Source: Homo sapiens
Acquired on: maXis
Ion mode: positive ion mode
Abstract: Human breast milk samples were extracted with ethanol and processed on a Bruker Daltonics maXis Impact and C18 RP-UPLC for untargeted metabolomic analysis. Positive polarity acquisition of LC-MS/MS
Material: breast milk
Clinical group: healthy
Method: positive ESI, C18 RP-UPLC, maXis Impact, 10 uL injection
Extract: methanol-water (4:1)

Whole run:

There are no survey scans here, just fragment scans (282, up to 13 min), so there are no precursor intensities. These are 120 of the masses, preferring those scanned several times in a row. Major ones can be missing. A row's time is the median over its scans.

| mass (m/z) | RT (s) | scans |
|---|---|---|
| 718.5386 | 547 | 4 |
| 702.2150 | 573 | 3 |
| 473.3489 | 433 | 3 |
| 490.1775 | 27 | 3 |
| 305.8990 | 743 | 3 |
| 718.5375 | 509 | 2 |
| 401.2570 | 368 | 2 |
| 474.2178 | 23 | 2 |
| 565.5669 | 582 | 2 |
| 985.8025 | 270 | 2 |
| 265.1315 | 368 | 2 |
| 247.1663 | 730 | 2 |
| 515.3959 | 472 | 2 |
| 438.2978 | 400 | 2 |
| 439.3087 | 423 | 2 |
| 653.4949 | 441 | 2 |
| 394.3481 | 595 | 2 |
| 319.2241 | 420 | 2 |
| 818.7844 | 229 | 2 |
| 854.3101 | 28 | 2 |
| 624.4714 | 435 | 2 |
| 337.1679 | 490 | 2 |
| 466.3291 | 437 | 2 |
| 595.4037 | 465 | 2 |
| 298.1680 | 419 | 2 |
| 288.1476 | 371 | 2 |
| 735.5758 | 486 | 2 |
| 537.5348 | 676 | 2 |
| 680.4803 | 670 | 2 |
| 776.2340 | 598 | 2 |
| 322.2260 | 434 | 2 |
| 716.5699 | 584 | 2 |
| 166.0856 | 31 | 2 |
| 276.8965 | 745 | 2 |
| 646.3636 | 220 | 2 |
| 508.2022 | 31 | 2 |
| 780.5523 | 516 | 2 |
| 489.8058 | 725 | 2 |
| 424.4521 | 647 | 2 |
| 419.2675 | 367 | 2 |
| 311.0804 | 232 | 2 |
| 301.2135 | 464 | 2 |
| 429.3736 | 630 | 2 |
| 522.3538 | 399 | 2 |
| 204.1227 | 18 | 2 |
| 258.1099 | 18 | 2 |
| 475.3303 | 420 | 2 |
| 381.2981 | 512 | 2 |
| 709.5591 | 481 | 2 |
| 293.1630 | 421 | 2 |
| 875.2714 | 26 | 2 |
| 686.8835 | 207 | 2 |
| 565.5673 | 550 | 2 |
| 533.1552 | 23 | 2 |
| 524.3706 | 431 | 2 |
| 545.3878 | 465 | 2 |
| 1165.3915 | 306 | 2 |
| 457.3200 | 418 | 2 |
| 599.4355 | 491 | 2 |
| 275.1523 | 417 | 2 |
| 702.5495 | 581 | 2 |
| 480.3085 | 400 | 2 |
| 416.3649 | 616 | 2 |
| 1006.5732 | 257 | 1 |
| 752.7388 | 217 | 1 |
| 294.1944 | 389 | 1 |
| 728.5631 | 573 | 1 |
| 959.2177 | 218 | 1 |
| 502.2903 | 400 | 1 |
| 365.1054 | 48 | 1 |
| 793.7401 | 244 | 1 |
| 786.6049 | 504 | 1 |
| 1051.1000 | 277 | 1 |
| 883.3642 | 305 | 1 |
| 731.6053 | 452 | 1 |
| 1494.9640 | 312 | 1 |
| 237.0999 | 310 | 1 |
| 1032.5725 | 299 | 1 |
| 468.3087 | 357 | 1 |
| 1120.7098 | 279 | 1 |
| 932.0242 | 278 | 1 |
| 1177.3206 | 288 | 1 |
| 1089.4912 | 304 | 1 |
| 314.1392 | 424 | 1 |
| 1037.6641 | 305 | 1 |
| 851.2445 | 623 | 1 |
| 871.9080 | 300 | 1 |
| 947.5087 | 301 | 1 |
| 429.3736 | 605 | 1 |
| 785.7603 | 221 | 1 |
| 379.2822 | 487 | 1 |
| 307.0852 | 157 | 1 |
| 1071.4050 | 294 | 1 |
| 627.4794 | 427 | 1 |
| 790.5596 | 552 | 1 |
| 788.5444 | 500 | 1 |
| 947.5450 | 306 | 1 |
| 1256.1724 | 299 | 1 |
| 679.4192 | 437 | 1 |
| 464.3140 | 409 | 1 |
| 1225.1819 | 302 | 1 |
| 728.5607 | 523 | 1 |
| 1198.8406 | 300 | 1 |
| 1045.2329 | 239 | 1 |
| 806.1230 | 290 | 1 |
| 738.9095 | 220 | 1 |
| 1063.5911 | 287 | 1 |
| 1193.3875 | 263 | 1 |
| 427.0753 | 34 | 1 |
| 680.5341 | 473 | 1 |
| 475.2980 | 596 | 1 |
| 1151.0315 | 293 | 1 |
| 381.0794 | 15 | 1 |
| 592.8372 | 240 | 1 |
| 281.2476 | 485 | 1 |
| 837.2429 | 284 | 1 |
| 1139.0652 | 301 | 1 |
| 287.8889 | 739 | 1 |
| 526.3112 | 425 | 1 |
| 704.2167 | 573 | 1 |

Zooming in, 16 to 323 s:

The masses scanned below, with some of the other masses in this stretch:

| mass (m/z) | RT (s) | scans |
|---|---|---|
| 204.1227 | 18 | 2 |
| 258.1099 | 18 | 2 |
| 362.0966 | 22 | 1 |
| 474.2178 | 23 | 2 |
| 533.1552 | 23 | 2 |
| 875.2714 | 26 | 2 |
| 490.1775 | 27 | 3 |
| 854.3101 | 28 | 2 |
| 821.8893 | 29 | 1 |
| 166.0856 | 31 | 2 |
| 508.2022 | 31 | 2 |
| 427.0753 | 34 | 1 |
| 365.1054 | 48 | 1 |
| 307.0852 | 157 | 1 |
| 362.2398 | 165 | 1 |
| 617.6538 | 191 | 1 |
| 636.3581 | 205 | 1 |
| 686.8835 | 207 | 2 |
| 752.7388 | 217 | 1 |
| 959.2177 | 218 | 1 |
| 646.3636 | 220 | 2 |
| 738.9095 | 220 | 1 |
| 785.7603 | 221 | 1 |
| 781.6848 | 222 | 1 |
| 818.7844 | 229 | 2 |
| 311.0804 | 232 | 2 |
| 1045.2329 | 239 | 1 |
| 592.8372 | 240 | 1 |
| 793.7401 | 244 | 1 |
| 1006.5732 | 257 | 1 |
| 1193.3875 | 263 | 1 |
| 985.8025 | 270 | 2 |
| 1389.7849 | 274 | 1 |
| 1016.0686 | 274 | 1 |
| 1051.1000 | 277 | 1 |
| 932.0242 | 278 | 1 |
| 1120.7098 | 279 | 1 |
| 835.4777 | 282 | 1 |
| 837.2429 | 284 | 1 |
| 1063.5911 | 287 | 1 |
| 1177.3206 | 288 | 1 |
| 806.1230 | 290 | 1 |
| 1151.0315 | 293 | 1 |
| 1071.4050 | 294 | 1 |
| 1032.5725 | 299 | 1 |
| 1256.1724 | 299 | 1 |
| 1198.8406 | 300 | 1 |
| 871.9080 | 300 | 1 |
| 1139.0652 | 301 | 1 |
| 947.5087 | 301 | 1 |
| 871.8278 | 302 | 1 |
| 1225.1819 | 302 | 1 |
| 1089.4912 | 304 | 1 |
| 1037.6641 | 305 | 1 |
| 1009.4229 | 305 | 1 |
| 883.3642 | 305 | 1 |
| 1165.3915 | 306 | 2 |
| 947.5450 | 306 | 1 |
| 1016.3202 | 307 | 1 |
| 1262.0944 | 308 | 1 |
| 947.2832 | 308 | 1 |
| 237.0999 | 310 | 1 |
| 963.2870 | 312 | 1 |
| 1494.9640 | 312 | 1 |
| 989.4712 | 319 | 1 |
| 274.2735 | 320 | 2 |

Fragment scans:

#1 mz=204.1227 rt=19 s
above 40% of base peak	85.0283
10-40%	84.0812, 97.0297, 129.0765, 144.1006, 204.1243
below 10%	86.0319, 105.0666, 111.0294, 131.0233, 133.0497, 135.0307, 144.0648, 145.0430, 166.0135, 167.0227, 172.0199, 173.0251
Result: [M]+ of C9H18NO4; best candidate, uncertain: Acetylcarnitine, CC(=O)OC(CC(=O)O)C[N+](C)(C)C. A better scan would help confirm this. Confidence 0.54.
Peaks:
  84.0812 C5H10N+
  85.0283 C4H5O2+
  204.1243 precursor
Chance of each structure for C9H18NO4 [M]+:
  Acetylcarnitine, CC(=O)OC(CC(=O)O)C[N+](C)(C)C 54%
  not listed 46%

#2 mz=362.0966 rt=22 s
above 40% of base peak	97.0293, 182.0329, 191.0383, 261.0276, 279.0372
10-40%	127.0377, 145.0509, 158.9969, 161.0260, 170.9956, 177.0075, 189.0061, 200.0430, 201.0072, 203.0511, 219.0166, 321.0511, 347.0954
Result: Mass differences fit C6H10O5 to 200.0430, C6H12O6 to 182.0329. Formula: undetermined. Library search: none.

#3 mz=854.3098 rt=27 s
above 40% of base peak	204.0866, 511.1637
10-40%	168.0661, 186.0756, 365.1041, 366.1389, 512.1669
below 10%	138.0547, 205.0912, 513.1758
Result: [M+H]+ of C32H55NO25; probably Glycan LNFP I, CC(=O)NC1C(OC2C(O)C(CO)OC(OC3C(CO)OC(O)C(O)C3O)C2O)OC(CO)C(O)C1OC1OC(CO)C(O)C(O)C1OC1OC(C)C(O)C(O)C1O or a near isomer. Confidence 0.86. Likely class: Organooxygen compounds. A better scan would help confirm this.
Peaks:
  138.0547 C7H8NO2+
  168.0661 C8H10NO3+
  186.0756 C8H12NO4+
  204.0866 C8H14NO5+
  365.1041 C24H15NO3+•
  366.1389 C14H24NO10+
  511.1637 C20H31O15+
Chance of each structure for C32H55NO25 [M+H]+:
  CC(=O)NC1C(OC2C(CO)OC(OC3C(CO)OC(O)C(O)C3O)C(O)C2O)OC(CO)C(OC2OC(CO)C(O)C(O)C2O)C1OC1OC(C)C(O)C(O)C1O 4%
  Glycan LNFP III, CC(=O)NC1C(OC2C(O)C(CO)OC(OC3C(CO)OC(O)C(O)C3O)C2O)OC(CO)C(OC2OC(CO)C(O)C(O)C2O)C1OC1OC(C)C(O)C(O)C1O 4%
  Glycan LNFP I, CC(=O)NC1C(OC2C(O)C(CO)OC(OC3C(CO)OC(O)C(O)C3O)C2O)OC(CO)C(O)C1OC1OC(CO)C(O)C(O)C1OC1OC(C)C(O)C(O)C1O 4%
  Lacto-N-fucopentaose-2, CC(=O)NC1C(OC2C(O)C(CO)OC(OC(C(O)CO)C(O)C(O)C=O)C2O)OC(CO)C(OC2OC(C)C(O)C(O)C2O)C1OC1OC(CO)C(O)C(O)C1O 4%
  CC(=O)NC1C(OC2C(O)C(CO)OC(OC3C(CO)OC(O)C(O)C3O)C2O)OC(CO)C(OC2OC(C)C(O)C(O)C2O)C1OC1OC(CO)C(O)C(O)C1O 3%
  not listed 81%

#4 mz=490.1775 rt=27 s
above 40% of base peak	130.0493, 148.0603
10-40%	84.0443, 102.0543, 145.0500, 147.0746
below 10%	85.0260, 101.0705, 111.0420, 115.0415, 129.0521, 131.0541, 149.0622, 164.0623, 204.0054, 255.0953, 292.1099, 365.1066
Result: Likely magnesium adduct ion: MgC17H30N4O11+. Confidence 0.56.

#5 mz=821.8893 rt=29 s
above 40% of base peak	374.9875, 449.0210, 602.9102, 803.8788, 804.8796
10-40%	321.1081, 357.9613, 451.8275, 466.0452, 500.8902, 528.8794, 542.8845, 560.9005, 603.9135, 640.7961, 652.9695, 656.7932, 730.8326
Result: Mass differences fit H2O to 803.8788. Formula: undetermined. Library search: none.

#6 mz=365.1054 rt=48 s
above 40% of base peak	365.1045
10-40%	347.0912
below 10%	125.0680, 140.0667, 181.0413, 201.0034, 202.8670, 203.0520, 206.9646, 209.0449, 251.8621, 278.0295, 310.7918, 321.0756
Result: Ion formula C12H22NaO11+; adduct and structure open. A better scan would help confirm this.

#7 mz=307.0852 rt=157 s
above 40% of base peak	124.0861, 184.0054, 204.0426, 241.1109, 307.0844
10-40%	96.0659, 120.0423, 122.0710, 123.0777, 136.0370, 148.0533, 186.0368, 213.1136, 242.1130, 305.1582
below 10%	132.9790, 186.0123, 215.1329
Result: [M+H]+ of C13H14N4O3S; best candidate, uncertain: Cc1cc(C)nc(NS(=O)(=O)c2ccc(NC=O)cc2)n1. Confidence 0.70.
Peaks:
  120.0423 C5H4N4+•
  122.0710 C6H8N3+
  124.0861 C6H10N3+
  136.0370 C5H4N4O+•
  148.0533 C4H10N3OS+
  184.0054 C7H6NO3S+
  186.0368 C11H8NS+
  213.1136 C12H13N4+ (CH2O3S lost)
  307.0844 precursor
Chance of each structure for C13H14N4O3S [M+H]+:
  Cc1cc(C)nc(NS(=O)(=O)c2ccc(NC=O)cc2)n1 70%
  not listed 30%

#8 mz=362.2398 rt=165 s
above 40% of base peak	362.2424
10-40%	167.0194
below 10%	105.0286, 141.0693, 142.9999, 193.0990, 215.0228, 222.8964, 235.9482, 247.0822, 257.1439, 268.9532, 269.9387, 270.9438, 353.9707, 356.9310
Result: Tentative composition C18H33N3NaO3+. Another ion of the same compound would help confirm this.

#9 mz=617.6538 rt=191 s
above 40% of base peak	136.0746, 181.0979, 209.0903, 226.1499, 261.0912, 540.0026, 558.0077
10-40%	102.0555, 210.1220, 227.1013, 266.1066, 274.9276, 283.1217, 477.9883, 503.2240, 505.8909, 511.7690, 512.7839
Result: Small ions: 102.0555 C4H8NO2+. Formula: undetermined. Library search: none.

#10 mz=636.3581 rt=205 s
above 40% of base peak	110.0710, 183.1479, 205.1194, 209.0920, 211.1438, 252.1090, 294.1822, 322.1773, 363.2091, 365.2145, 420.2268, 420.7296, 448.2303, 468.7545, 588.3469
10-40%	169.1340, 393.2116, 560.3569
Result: Small ions: 169.1340 C9H17N2O+, 110.0710 C5H8N3+. Possible markers: 110.0710 (histidine immonium). Formula: undetermined. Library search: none.

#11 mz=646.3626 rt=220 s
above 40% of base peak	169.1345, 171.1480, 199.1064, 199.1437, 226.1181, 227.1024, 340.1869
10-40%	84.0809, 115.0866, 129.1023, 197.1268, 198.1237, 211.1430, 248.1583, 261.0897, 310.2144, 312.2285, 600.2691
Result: Small ions: 129.1023 C6H13N2O+, 115.0866 C5H11N2O+, 84.0809 C5H10N+. Possible markers: 84.0809 (lysine or pipecolate immonium). Formula: undetermined. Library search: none.

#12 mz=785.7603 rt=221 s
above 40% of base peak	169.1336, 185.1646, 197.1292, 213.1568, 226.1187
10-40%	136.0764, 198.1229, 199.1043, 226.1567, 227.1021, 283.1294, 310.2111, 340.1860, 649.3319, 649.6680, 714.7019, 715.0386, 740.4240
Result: Small ions: 169.1336 C9H17N2O+, 136.0764 C8H10NO+. Possible markers: 136.0764 (tyrosine immonium). Formula: undetermined. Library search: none.

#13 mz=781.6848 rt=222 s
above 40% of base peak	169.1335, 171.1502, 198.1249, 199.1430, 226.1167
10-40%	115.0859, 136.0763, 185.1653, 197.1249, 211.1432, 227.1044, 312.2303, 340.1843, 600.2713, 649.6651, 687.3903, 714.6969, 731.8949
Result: Small ions: 169.1335 C9H17N2O+, 136.0763 C8H10NO+, 115.0859 C5H11N2O+. Possible markers: 136.0763 (tyrosine immonium). Formula: undetermined. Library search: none.

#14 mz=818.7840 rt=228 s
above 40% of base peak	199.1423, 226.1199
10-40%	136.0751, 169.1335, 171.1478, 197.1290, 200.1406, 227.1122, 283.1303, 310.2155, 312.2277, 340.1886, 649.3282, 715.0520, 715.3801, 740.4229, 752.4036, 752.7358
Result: Small ions: 169.1335 C9H17N2O+. Formula: undetermined. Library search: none.

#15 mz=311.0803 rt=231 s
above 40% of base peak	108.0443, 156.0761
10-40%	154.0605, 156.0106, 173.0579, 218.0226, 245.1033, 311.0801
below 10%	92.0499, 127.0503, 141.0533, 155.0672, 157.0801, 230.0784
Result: [M+H]+ of C12H14N4O4S, probably Sulfadimethoxine, COc1cc(NS(=O)(=O)c2ccc(N)cc2)nc(OC)n1. Confidence 0.79. Likely class: Benzene and substituted derivatives.
Peaks:
  92.0499 C6H6N+ (piece *c1ccc(N)cc1)
  108.0443 C6H6NO+
  154.0605 C6H8N3O2+ (piece *Nc1cc(OC)nc(OC)n1)
  156.0106 C6H6NO2S+ (piece *S(=O)(=O)c1ccc(N)cc1)
  156.0761 C6H10N3O2+ (piece *Nc1cc(OC)nc(OC)n1)
  173.0579 C9H7N3O+•
  218.0226 C6H8N3O4S+ (piece *S(=O)(=O)Nc1cc(OC)nc(OC)n1)
  245.1033 C12H13N4O2+ (H2O2S lost)
  311.0801 precursor
Chance of each structure for C12H14N4O4S [M+H]+:
  Sulfadimethoxine, COc1cc(NS(=O)(=O)c2ccc(N)cc2)nc(OC)n1 79%
  sulphamoprine, COc1cc(OC)nc(NS(=O)(=O)c2ccc(N)cc2)n1 9%
  Sulfadoxine, COc1ncnc(NS(=O)(=O)c2ccc(N)cc2)c1OC 5%
  not listed 7%

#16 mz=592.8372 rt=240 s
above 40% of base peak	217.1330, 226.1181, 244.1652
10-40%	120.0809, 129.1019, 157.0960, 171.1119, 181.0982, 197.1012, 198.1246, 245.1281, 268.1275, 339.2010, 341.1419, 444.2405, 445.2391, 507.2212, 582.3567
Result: Small ions: 120.0809 C8H10N+. Possible markers: 120.0809 (phenylalanine immonium). Formula: undetermined. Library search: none.

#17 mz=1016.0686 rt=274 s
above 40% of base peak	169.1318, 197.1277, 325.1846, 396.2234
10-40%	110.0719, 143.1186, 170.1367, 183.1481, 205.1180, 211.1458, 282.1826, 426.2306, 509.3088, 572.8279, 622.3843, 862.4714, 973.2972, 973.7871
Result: Small ions: 143.1186 C7H15N2O+. Formula: undetermined. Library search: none.

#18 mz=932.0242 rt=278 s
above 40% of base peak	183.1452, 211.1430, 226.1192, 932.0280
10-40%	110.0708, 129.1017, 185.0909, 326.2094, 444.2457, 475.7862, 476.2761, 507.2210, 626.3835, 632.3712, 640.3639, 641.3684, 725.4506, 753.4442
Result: Small ions: 110.0708 C5H8N3+. Possible markers: 110.0708 (histidine immonium). Formula: undetermined. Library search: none.

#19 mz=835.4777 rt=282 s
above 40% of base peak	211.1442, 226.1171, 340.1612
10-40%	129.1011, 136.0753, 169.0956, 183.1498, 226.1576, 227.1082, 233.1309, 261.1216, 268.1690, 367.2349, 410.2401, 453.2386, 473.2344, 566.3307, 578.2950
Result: Formula: undetermined. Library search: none.

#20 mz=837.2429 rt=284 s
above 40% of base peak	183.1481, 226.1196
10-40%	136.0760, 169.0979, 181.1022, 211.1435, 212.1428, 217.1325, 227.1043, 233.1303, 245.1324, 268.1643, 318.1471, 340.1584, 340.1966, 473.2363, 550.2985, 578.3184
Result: Small ions: 136.0760 C8H10NO+. Possible markers: 136.0760 (tyrosine immonium). Formula: undetermined. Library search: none.

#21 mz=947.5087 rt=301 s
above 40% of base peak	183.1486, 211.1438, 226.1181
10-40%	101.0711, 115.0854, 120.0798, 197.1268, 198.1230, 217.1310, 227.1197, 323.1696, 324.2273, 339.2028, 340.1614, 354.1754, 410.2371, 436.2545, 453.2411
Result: Small ions: 120.0798 C8H10N+, 101.0711 C4H9N2O+. Possible markers: 120.0798 (phenylalanine immonium). Formula: undetermined. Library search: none.

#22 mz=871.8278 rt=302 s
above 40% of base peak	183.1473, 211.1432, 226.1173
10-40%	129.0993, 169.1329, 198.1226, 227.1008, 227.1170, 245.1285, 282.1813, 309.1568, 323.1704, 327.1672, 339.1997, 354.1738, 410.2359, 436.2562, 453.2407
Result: Formula: undetermined. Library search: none.

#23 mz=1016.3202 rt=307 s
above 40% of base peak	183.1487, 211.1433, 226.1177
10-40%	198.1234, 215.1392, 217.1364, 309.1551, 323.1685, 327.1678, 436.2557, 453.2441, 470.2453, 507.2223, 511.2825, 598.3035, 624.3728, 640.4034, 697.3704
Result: Formula: undetermined. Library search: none.

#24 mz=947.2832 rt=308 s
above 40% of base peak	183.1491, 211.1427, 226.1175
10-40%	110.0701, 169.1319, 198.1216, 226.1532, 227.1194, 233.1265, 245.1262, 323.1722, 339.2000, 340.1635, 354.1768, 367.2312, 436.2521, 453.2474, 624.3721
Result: Formula: undetermined. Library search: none.

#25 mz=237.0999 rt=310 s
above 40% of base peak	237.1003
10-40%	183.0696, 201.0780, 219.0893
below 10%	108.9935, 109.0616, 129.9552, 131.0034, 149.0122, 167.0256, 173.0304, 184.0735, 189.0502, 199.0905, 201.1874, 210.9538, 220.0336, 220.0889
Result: Mass differences fit H2O to 219.0893, 2 H2O to 201.0780. Formula: undetermined. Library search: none.

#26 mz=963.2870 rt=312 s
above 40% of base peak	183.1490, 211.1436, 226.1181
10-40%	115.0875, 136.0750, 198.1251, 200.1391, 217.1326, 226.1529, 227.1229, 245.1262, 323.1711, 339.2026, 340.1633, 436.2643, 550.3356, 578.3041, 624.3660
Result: Formula: undetermined. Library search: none.

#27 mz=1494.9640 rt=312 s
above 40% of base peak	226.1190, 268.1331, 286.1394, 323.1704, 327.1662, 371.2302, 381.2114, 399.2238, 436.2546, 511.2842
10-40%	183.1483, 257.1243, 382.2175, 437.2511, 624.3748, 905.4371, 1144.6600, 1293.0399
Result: Tentative composition C75H128N15O16+. Confidence 0.59.
Peaks:
  183.1483 C10H19N2O+
  226.1190 C10H16N3O3+
  268.1331 C17H18NO2+
Chance of each structure for C75H124N14O16 [M+NH4]+:
  Elisidepsin, CC=C1NC(=O)C(Cc2ccccc2)NC(=O)C(C(C)C)NC(=O)C(C(C)CC)NC(=O)C(NC(=O)C(NC(=O)C(CCCN)NC(=O)C2CCCN2C(=O)C(NC(=O)C(NC(=O)C(NC(=O)C(NC(=O)CCC(C)CC)C(C)C)C(C)O)C(C)C)C(C)C)C(C)CC)C(C)OC(=O)C(C(C)C)NC1=O 5%
  Kahalalide F, CC=C1NC(=O)C(Cc2ccccc2)NC(=O)C(C(C)C)NC(=O)C(C(C)CC)NC(=O)C(NC(=O)C(NC(=O)C(CCCN)NC(=O)C2CCCN2C(=O)C(NC(=O)C(NC(=O)C(NC(=O)C(NC(=O)CCCC(C)C)C(C)C)C(C)O)C(C)C)C(C)C)C(C)CC)C(C)OC(=O)C(C(C)C)NC1=O 5%
  not listed 90%

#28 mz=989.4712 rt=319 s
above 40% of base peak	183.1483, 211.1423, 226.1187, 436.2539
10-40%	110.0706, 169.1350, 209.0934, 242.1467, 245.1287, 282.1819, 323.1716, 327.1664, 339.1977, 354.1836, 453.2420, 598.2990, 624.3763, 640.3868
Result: Small ions: 110.0706 C5H8N3+. Possible markers: 110.0706 (histidine immonium). Formula: undetermined. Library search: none.

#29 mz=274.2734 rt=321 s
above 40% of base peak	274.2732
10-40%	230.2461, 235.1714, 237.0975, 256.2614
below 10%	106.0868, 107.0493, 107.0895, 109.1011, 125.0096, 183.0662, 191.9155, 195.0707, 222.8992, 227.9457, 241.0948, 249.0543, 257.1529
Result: Likely formula C16H35NO2 ([M+H]+, ion C16H36NO2+).

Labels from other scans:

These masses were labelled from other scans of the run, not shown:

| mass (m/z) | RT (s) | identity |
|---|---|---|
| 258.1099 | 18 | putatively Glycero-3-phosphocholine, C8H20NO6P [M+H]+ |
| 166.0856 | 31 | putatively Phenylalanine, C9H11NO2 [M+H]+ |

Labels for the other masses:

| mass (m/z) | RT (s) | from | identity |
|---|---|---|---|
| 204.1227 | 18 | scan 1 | tentatively Acetylcarnitine, C9H18NO4 [M]+ |
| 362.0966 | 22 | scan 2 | not assigned |
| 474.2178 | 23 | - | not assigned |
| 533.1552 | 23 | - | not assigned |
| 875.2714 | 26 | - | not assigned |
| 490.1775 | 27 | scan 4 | probably a magnesium adduct ion |
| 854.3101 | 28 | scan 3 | likely Glycan LNFP I or an isomer, C32H55NO25 [M+H]+ |
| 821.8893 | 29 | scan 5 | not assigned |
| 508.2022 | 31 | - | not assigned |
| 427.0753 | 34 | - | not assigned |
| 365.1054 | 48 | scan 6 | probably C12H22NaO11+ |
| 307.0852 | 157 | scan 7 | tentatively Cc1cc(C)nc(NS(=O)(=O)c2ccc(NC=O)cc2)n1, C13H14N4O3S [M+H]+ |
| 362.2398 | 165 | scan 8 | tentatively C18H33N3NaO3+ |
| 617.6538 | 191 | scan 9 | not assigned |
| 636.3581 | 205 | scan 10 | not assigned |
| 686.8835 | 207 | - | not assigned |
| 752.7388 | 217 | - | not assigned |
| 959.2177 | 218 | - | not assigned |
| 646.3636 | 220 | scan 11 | not assigned |
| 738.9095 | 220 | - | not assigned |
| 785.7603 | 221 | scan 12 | not assigned |
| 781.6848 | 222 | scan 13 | not assigned |
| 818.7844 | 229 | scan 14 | not assigned |
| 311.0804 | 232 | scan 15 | likely Sulfadimethoxine, C12H14N4O4S [M+H]+, often an added standard |
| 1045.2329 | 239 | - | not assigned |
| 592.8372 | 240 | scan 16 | not assigned |
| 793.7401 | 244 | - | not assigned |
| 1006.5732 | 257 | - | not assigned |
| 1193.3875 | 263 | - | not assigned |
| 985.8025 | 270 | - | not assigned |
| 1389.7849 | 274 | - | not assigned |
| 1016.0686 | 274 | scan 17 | not assigned |
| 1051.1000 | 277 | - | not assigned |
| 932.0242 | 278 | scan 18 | not assigned |
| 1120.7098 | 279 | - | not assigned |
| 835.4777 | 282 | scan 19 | not assigned |
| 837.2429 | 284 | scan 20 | not assigned |
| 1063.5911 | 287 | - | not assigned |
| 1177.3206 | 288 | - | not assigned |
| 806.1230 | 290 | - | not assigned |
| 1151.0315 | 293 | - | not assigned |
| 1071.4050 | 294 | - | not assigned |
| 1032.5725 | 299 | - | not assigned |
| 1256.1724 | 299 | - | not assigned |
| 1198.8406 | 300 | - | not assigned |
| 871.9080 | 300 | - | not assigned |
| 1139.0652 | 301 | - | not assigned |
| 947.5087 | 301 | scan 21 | not assigned |
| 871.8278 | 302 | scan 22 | not assigned |
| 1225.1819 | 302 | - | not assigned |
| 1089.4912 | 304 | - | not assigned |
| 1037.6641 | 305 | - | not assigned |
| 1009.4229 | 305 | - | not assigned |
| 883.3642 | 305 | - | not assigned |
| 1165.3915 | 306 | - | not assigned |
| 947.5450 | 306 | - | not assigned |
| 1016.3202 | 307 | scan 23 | not assigned |
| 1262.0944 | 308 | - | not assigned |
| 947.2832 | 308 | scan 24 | not assigned |
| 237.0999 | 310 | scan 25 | not assigned |
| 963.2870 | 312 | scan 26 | not assigned |
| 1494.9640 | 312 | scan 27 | tentatively C75H128N15O16+ |
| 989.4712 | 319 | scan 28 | not assigned |
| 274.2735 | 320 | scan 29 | probably C16H35NO2 [M+H]+ |